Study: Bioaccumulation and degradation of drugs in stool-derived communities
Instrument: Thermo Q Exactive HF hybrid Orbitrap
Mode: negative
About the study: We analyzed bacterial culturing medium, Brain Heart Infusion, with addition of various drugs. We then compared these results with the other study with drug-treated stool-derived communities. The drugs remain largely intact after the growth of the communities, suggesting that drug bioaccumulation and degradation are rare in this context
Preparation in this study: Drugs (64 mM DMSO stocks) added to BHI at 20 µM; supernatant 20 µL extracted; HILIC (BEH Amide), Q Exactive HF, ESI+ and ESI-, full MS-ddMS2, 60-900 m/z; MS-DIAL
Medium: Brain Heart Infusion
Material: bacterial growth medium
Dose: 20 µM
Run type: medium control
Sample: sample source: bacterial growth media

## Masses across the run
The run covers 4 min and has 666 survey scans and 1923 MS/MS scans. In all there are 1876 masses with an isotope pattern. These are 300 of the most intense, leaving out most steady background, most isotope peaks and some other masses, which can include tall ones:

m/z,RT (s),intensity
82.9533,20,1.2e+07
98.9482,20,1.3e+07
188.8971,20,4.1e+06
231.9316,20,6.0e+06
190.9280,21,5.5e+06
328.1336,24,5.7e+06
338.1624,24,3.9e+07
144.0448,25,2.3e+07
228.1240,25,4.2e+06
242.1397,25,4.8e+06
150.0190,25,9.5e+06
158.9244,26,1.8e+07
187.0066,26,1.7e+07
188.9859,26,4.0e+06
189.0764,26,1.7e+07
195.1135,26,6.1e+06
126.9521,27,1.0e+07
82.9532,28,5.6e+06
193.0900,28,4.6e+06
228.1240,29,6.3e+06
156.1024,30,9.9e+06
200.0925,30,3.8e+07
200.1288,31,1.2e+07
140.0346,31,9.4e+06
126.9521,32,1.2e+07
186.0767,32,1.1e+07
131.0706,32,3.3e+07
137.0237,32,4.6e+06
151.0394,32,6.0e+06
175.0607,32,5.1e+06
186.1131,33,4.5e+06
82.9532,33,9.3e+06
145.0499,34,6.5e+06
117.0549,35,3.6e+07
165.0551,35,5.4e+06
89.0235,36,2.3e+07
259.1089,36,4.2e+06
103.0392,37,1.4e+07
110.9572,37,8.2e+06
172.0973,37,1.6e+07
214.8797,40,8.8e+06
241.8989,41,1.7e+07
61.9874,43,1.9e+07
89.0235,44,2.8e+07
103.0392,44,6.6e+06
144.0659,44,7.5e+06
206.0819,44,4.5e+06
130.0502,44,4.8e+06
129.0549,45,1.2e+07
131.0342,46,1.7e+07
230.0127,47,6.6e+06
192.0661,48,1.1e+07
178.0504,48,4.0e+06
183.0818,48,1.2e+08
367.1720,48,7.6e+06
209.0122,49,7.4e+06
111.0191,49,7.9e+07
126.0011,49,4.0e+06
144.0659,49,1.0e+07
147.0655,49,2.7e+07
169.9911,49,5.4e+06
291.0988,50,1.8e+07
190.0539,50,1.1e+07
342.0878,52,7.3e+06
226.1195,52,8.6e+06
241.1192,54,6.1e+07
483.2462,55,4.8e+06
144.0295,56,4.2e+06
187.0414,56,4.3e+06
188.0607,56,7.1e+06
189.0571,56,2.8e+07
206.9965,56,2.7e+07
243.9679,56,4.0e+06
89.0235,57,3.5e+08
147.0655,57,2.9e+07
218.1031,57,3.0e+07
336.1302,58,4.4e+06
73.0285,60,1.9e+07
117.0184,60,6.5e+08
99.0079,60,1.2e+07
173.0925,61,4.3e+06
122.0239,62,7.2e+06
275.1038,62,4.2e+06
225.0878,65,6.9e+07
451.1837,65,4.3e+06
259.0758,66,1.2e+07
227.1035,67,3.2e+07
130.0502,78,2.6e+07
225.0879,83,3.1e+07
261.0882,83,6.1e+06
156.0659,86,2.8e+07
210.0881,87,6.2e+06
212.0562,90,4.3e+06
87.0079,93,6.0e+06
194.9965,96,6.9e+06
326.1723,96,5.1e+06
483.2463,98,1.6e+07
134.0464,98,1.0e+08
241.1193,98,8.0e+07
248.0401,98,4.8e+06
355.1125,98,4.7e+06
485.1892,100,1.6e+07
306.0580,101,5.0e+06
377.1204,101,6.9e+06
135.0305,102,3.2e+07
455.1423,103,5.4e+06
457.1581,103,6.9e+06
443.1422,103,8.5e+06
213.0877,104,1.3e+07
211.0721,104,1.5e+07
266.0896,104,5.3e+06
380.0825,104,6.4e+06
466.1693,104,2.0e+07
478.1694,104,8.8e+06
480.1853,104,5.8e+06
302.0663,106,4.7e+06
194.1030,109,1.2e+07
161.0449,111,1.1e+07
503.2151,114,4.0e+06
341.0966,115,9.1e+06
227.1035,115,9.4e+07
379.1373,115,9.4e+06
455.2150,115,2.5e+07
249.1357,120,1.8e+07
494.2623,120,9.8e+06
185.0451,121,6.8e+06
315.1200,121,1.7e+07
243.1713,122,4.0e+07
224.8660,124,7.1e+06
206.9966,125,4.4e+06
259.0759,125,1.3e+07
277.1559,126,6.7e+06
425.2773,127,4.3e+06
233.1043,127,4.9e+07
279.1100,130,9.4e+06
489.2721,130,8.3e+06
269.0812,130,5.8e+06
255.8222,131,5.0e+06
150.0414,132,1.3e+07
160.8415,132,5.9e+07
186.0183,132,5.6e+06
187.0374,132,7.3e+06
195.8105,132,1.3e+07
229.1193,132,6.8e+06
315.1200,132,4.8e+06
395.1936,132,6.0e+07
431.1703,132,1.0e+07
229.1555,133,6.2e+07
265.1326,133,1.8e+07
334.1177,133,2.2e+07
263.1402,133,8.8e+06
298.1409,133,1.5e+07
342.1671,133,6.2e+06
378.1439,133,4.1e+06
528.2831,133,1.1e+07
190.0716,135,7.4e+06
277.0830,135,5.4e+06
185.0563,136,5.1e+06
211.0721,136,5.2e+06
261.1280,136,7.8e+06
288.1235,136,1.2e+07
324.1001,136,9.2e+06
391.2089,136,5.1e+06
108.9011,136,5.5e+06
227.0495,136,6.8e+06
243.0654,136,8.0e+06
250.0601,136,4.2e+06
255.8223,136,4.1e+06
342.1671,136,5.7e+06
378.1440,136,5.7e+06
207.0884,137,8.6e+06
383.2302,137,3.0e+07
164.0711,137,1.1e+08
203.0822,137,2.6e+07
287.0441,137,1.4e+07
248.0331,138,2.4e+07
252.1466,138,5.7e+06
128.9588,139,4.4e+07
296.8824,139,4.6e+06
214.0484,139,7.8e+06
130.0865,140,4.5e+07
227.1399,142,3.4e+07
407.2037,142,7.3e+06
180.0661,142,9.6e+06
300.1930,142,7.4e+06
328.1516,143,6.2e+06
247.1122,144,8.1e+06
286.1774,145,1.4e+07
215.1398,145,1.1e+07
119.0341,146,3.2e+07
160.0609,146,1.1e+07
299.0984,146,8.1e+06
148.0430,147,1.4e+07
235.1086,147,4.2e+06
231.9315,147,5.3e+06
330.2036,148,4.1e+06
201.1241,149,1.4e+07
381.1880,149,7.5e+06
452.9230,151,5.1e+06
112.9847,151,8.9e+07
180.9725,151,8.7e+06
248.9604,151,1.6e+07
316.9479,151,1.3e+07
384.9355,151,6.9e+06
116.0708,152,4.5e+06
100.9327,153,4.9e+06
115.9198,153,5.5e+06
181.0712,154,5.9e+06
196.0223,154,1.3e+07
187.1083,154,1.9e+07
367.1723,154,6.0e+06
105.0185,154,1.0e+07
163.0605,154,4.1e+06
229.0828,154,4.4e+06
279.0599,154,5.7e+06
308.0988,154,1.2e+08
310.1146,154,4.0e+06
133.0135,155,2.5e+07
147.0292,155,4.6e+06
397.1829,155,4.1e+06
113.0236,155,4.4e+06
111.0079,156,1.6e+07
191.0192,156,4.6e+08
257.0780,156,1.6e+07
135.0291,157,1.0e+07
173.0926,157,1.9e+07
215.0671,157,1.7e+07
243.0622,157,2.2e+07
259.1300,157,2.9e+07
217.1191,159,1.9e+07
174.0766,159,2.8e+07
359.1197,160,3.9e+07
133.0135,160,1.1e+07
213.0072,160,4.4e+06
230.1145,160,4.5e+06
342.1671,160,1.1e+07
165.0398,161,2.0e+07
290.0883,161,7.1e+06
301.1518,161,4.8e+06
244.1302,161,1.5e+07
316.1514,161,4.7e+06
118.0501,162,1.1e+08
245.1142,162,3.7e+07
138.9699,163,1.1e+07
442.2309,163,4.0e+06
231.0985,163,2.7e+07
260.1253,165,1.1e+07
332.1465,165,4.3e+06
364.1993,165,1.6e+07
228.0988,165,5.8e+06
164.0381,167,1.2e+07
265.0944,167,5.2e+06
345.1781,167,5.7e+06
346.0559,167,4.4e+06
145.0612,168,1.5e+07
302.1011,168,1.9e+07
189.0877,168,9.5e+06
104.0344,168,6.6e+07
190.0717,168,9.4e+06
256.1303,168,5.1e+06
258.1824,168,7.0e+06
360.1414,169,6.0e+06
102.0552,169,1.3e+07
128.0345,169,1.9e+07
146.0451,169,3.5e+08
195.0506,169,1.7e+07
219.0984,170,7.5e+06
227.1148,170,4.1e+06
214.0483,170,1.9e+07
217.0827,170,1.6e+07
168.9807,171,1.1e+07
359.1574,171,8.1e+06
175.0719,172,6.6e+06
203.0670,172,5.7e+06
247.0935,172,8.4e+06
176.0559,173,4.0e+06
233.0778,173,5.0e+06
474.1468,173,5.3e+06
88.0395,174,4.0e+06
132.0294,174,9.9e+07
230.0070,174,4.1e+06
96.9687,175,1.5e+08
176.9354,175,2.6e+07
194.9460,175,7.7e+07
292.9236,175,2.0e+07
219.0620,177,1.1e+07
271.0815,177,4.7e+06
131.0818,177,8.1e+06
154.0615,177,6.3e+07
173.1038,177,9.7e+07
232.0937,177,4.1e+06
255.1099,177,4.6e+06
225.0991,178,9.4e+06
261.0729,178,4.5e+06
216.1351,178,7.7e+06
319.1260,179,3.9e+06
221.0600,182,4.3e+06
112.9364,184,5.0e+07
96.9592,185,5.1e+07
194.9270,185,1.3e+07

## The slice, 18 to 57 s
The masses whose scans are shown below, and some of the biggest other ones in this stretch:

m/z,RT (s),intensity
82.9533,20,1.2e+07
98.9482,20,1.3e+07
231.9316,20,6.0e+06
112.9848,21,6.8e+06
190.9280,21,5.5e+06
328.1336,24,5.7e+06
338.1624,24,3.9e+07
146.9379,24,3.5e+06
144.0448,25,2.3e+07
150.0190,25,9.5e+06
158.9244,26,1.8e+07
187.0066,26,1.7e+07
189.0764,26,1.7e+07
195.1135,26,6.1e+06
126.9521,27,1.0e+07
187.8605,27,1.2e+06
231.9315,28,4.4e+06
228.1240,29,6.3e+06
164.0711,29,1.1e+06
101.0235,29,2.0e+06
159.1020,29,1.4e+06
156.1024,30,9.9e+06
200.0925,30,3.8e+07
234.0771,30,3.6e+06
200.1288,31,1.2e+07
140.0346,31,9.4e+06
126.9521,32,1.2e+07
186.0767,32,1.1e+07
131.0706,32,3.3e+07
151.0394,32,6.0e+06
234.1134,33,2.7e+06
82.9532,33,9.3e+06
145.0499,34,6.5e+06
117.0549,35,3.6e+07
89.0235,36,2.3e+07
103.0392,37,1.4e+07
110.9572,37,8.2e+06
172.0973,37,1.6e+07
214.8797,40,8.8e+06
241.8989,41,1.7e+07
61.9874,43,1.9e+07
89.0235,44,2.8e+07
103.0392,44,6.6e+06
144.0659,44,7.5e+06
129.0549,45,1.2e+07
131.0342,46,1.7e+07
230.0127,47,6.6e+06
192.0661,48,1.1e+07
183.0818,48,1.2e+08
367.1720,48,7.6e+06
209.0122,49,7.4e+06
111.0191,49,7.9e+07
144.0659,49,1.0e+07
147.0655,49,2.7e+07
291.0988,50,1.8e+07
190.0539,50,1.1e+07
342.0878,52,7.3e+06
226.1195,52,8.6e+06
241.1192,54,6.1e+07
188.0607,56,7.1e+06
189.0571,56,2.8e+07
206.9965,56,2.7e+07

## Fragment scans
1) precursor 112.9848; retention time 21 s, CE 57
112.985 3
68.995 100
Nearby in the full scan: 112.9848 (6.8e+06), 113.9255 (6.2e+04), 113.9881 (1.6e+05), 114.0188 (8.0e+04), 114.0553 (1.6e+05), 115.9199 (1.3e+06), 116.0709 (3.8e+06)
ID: Likely Trifluoroacetic acid, O=C(O)C(F)(F)F (C2HF3O2, [M-H]-). A better scan would help confirm this. Confidence 0.78.
Fragment ions:
  112.985 C2F3O2- (precursor)
  68.995 CF3- (CO2 lost)
Structure candidates for C2HF3O2 [M-H]-, most likely first:
  Trifluoroacetic acid, O=C(O)C(F)(F)F 0.78
  other 0.22

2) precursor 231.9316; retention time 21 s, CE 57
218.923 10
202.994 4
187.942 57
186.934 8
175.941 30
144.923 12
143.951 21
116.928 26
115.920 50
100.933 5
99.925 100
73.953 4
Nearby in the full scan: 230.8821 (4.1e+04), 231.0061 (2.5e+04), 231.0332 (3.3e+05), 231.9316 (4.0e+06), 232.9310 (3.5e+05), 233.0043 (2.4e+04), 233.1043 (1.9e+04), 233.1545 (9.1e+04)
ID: Reads as inorganic or metal-containing ion. Confidence 0.80.

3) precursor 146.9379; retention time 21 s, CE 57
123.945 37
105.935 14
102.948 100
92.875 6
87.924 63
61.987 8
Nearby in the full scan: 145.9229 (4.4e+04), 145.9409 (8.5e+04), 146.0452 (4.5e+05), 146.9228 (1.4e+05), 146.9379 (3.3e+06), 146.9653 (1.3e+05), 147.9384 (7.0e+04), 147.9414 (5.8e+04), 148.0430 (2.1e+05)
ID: Reads as iron adduct ion (FeC2H3O4-). Confidence 0.96.

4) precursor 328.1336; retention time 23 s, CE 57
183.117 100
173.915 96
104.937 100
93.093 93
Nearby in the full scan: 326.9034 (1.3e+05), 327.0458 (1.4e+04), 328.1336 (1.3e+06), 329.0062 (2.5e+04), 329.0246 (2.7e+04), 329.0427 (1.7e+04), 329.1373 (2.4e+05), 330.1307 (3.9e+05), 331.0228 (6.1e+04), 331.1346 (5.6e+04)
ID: Tentative composition C14H22N3O4S-. This ion alone may not settle the call. Some main peaks are unassigned, so the spectrum may be mixed.

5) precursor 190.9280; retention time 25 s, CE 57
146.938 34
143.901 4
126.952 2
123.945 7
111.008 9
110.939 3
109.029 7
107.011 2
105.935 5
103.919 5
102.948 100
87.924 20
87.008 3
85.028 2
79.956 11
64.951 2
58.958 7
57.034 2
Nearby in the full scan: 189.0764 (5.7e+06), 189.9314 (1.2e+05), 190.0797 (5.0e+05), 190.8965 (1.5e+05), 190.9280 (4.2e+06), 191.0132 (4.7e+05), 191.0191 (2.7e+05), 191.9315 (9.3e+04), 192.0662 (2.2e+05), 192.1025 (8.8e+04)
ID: Reads as inorganic or metal-containing ion. Confidence 0.80.

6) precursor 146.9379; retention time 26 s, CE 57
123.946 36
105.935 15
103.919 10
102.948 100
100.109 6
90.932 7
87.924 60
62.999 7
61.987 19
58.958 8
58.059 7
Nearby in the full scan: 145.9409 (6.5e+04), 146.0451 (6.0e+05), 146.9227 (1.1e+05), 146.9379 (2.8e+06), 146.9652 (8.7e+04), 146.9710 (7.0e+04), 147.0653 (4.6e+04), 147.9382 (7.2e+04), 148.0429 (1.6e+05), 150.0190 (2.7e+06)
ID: Reads as inorganic or metal-containing ion. Confidence 0.80.

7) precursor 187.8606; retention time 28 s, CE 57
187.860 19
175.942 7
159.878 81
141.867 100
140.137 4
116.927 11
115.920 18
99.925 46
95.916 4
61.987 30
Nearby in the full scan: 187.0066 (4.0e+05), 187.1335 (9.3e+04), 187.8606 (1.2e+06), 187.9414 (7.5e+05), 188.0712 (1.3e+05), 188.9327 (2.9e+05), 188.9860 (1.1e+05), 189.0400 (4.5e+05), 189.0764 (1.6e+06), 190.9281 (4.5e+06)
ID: Reads as inorganic or metal-containing ion. Confidence 0.80.

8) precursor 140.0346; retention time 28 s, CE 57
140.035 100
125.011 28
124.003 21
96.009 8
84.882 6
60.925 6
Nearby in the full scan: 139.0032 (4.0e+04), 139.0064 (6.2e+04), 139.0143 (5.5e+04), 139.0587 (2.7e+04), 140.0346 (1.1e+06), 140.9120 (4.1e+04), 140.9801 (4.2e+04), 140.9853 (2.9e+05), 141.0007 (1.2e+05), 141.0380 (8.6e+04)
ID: C6H6NO3-; most likely C6H7NO3 as [M-H]-. No structure assigned. Confidence 0.76.
Fragment ions:
  140.035 C6H6NO3- (precursor)
  96.009 C4H2NO2- (C2H4O lost)

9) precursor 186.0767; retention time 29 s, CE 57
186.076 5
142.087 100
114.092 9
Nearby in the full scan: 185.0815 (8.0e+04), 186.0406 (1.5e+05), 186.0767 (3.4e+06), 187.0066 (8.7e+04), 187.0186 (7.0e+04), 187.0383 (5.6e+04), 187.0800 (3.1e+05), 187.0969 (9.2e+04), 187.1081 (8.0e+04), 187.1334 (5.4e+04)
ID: C8H12NO4-; most likely C8H13NO4 as [M-H]-. No structure assigned. Confidence 0.97.
Fragment ions:
  186.076 C8H12NO4- (precursor)
  142.087 C7H12NO2- (CO2 lost)
  114.092 C6H12NO- (C2O3 lost)

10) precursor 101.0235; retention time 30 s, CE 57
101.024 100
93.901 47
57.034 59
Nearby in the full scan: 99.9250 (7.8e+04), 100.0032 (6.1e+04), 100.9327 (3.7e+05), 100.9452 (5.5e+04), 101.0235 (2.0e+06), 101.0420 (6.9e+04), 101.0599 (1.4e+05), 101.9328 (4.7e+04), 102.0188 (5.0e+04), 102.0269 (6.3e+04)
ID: Composition C4H5O3-; not identified further. A better scan would help confirm this. Confidence 0.90.
Fragment ions:
  101.024 C4H5O3- (precursor)
  57.034 C3H5O- (CO2 lost)

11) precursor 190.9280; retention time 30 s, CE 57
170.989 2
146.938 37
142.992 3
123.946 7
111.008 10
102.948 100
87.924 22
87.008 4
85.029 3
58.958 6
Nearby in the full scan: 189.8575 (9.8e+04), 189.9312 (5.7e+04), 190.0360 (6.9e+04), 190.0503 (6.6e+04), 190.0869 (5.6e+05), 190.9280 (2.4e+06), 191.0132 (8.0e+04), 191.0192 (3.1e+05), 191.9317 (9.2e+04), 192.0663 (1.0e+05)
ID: Reads as inorganic or metal-containing ion. Confidence 0.80.

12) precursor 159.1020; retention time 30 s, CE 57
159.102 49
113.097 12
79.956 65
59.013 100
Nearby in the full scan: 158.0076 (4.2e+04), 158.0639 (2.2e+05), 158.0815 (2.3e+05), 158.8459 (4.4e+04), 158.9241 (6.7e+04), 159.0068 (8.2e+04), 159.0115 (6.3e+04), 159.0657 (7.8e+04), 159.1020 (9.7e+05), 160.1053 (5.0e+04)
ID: Composition C8H15O3-; not identified further. Confidence 0.92.
Fragment ions:
  159.102 C8H15O3- (precursor)
  113.097 C7H13O- (CH2O2 lost)
  59.013 C2H3O2-

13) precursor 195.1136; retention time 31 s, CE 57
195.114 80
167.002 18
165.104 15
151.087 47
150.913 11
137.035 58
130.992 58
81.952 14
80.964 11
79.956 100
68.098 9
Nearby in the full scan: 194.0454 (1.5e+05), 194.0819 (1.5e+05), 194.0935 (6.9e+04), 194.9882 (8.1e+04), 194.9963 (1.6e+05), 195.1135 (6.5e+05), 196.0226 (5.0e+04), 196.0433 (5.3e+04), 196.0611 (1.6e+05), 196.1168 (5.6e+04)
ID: C10H15N2O2-; most likely C10H16N2O2 as [M-H]-. No structure assigned.

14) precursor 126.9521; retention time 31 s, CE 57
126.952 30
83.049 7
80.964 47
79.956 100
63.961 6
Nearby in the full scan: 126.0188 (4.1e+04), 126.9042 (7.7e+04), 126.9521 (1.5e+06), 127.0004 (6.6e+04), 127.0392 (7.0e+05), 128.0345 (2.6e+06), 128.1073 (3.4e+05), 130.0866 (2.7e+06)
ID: CH3O3S2-; most likely CH4O3S2 as [M-H]-. No structure assigned. Confidence 0.99.
Fragment ions:
  126.952 CH3O3S2- (precursor)
  80.964 HO3S- (CH2S lost)
Structure candidates for CH4O3S2 [M-H]-, most likely first:
  sulfanylmethanesulfonic acid, O=S(=O)(O)CS 0.38
  sulfosulfanylmethane, CSS(=O)(=O)O 0.37
  other 0.25

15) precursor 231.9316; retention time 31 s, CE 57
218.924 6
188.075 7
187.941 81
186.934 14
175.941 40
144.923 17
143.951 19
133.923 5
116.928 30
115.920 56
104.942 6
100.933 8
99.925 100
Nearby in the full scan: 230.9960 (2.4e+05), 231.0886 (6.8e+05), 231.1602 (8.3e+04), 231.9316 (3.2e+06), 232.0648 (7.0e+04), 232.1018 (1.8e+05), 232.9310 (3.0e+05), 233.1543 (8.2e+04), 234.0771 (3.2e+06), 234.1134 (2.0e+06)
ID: Reads as inorganic or metal-containing ion. Confidence 0.80.

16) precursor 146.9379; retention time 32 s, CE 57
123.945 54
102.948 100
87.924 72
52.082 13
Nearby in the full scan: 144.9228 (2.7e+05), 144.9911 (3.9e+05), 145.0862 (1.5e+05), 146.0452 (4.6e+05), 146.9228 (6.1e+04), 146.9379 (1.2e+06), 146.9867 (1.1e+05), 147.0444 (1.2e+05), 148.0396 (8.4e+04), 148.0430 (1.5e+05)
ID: Reads as iron adduct ion (FeC2H3O4-). Confidence 0.96.

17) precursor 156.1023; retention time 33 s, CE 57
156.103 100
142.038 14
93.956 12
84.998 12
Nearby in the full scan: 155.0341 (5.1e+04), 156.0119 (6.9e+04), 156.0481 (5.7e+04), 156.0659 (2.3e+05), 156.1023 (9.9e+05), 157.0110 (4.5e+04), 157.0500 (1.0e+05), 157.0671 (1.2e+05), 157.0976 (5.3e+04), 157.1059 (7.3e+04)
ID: Tentative composition C8H14NO2-.

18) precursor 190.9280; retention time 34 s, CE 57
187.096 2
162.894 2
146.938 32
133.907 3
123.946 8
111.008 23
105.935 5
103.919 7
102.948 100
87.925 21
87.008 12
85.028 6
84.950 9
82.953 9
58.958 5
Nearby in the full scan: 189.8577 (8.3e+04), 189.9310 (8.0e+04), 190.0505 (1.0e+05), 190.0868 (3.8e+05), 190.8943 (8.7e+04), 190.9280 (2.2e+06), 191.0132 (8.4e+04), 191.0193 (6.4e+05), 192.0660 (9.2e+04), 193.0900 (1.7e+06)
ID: Reads as inorganic or metal-containing ion. Confidence 0.80.

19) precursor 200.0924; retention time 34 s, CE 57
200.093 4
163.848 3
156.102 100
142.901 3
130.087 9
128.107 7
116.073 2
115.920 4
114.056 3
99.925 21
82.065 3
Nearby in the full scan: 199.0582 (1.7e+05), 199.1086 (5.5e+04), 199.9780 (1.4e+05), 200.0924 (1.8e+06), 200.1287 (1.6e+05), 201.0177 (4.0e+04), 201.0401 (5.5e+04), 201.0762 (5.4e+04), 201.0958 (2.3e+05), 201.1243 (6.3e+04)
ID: C9H14NO4-; most likely C9H15NO4 as [M-H]-. No structure assigned. Confidence 0.96.
Fragment ions:
  200.093 C9H14NO4- (precursor)
  156.102 C8H14NO2- (CO2 lost)
  130.087 C6H12NO2- (C3H2O2 lost)
  128.107 C7H14NO- (C2O3 lost)
Structure candidates for C9H15NO4 [M-H]-, most likely first:
  4-methyl-2-(2-oxopropanoylamino)pentanoic acid, CC(=O)C(=O)NC(CC(C)C)C(=O)O 0.10
  other 0.90

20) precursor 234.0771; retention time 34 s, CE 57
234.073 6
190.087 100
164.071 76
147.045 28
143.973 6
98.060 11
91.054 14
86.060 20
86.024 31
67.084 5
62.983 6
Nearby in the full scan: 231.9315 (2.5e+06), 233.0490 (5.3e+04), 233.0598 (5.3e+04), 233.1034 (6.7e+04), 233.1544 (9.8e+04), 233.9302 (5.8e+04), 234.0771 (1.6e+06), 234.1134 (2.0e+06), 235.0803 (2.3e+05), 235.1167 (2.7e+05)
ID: C12H12NO4-; most likely C12H13NO4 as [M-H]-. No structure assigned. Confidence 0.95.
Fragment ions:
  234.073 C12H12NO4- (precursor)
  190.087 C11H12NO2- (CO2 lost)
  164.071 C9H10NO2- (C3H2O2 lost)
  147.045 C9H7O2- (C3H5NO2 lost)
  98.060 C5H8NO-
  91.054 C7H7-
  86.060 C4H8NO-
  86.024 C3H4NO2-
Structure candidates for C12H13NO4 [M-H]-, most likely first:
  2-(2-oxopropanoylamino)-3-phenylpropanoic acid, CC(=O)C(=O)NC(Cc1ccccc1)C(=O)O 0.29
  2-[[(2S)-oxirane-2-carbonyl]amino]-3-phenylpropanoic acid, O=C(O)C(Cc1ccccc1)NC(=O)C1CO1 0.05
  2-(2-carboxyethylideneamino)-3-phenylpropanoic acid, O=C(O)CC=NC(Cc1ccccc1)C(=O)O 0.04
  other 0.62

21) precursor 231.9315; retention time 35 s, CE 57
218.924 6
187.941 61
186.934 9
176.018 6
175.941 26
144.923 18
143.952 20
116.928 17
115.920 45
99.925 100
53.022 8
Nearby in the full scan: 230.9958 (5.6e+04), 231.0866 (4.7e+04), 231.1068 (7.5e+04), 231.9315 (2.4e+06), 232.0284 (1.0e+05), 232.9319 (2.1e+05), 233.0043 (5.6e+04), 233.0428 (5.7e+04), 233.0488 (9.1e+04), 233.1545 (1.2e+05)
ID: Reads as inorganic or metal-containing ion. Confidence 0.80.

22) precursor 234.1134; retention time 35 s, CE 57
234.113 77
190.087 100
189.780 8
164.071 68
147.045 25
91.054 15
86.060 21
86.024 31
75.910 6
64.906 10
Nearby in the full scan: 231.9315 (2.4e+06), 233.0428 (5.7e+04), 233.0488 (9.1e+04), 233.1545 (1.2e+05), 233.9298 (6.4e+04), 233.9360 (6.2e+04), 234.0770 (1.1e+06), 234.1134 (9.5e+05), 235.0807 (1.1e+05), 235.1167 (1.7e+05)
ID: Composition C13H16NO3-; not identified further. Confidence 1.00.
Fragment ions:
  234.113 C13H16NO3- (precursor)
  190.087 C11H12NO2- (C2H4O lost)
  164.071 C9H10NO2- (C4H6O lost)
  147.045 C9H7O2- (C4H9NO lost)
  91.054 C7H7-
  86.060 C4H8NO-
  86.024 C3H4NO2-

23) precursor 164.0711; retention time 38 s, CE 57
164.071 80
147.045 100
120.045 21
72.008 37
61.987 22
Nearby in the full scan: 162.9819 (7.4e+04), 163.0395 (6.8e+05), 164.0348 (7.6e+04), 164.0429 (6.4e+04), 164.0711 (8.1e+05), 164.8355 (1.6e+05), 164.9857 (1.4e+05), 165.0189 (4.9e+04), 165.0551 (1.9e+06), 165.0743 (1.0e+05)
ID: Composition C9H10NO2-; not identified further. Confidence 0.98. Likely class: Carboxylic acids and derivatives. Possibly formed in the source.
Fragment ions:
  164.071 C9H10NO2- (precursor)
  147.045 C9H7O2- (NH3 lost)
  120.045 C7H6NO- (C2H4O lost)
  72.008 C2H2NO2- (C7H8 lost)

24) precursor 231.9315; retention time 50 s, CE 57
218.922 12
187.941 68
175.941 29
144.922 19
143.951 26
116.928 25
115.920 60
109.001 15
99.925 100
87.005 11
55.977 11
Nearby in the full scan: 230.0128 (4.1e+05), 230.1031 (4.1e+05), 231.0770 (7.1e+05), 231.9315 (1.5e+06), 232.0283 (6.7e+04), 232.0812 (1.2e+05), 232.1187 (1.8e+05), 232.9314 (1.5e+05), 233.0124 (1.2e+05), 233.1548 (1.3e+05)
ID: Reads as inorganic or metal-containing ion. Confidence 0.80.

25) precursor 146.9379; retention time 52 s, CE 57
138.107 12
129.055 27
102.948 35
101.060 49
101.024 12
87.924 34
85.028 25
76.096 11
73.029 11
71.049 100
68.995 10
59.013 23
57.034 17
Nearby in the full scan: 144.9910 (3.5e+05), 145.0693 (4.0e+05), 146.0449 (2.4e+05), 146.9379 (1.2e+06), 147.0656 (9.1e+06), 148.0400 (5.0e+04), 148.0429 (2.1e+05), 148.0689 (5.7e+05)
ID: Mass differences fit CO2 to 102.948. No formula scored well. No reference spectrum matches. The spectrum may be mixed.

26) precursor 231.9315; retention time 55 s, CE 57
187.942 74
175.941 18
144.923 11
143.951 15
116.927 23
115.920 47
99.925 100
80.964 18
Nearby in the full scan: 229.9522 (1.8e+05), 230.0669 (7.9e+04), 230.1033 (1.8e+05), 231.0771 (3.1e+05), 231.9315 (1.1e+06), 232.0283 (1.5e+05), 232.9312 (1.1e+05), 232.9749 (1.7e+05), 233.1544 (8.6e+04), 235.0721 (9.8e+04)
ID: Reads as inorganic or metal-containing ion. Confidence 0.80.

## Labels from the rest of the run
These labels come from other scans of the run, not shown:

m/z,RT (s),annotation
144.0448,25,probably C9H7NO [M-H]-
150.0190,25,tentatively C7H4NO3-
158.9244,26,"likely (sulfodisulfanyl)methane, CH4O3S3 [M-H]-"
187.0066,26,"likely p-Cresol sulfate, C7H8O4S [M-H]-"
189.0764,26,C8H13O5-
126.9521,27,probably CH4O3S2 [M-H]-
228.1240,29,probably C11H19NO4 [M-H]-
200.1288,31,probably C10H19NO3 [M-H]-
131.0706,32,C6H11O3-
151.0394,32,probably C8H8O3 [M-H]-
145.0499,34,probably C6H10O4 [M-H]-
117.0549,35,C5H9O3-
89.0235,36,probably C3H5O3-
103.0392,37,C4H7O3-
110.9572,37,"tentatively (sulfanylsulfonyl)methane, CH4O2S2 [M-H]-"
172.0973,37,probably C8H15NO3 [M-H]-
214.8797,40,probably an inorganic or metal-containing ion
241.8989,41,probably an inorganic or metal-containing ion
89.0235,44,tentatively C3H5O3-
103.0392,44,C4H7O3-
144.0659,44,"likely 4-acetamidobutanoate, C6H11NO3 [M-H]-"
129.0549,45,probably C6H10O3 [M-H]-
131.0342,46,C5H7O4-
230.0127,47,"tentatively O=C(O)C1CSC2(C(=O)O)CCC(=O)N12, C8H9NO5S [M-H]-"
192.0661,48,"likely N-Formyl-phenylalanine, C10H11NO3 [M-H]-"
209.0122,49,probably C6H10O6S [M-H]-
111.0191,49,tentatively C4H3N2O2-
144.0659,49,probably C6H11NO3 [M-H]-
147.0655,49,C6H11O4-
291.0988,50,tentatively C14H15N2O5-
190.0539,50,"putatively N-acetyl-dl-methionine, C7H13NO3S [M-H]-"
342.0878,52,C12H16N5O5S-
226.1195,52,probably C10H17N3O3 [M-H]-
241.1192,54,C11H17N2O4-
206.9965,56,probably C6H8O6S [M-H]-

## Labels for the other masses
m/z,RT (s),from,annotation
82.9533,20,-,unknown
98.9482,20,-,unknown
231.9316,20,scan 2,probably an inorganic or metal-containing ion
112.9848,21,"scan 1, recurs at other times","likely Trifluoroacetic acid, C2HF3O2 [M-H]-, usually a lab contaminant (perhaps background, or a peak's tail)"
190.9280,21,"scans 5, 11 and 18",probably an inorganic or metal-containing ion
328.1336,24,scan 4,tentatively C14H22N3O4S- (the spectrum may be mixed)
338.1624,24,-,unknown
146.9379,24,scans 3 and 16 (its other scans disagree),probably an iron adduct ion
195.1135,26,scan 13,probably C10H16N2O2 [M-H]-
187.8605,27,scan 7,probably an inorganic or metal-containing ion
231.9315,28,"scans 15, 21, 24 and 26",probably an inorganic or metal-containing ion
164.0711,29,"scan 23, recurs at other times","C9H10NO2- (perhaps background, or a peak's tail)"
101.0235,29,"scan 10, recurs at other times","probably C4H5O3- (perhaps background, or a peak's tail)"
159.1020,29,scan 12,C8H15O3-
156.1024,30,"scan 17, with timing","C8H14NO2-, probably an in-source fragment of the molecule that gives 200.0925 (C9H15NO4)"
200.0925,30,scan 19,probably C9H15NO4 [M-H]-
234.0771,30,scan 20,probably C12H13NO4 [M-H]-
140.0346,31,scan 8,probably C6H7NO3 [M-H]-
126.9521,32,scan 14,probably CH4O3S2 [M-H]-
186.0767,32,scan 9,probably C8H13NO4 [M-H]-
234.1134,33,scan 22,C13H16NO3-
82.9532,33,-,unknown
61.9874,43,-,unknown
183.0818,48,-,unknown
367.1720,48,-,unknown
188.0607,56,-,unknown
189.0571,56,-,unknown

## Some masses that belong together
- At 30 s, 2 masses probably come from one molecule, C9H15NO4: 200.0925 [M-H]- and 156.1024 fragment.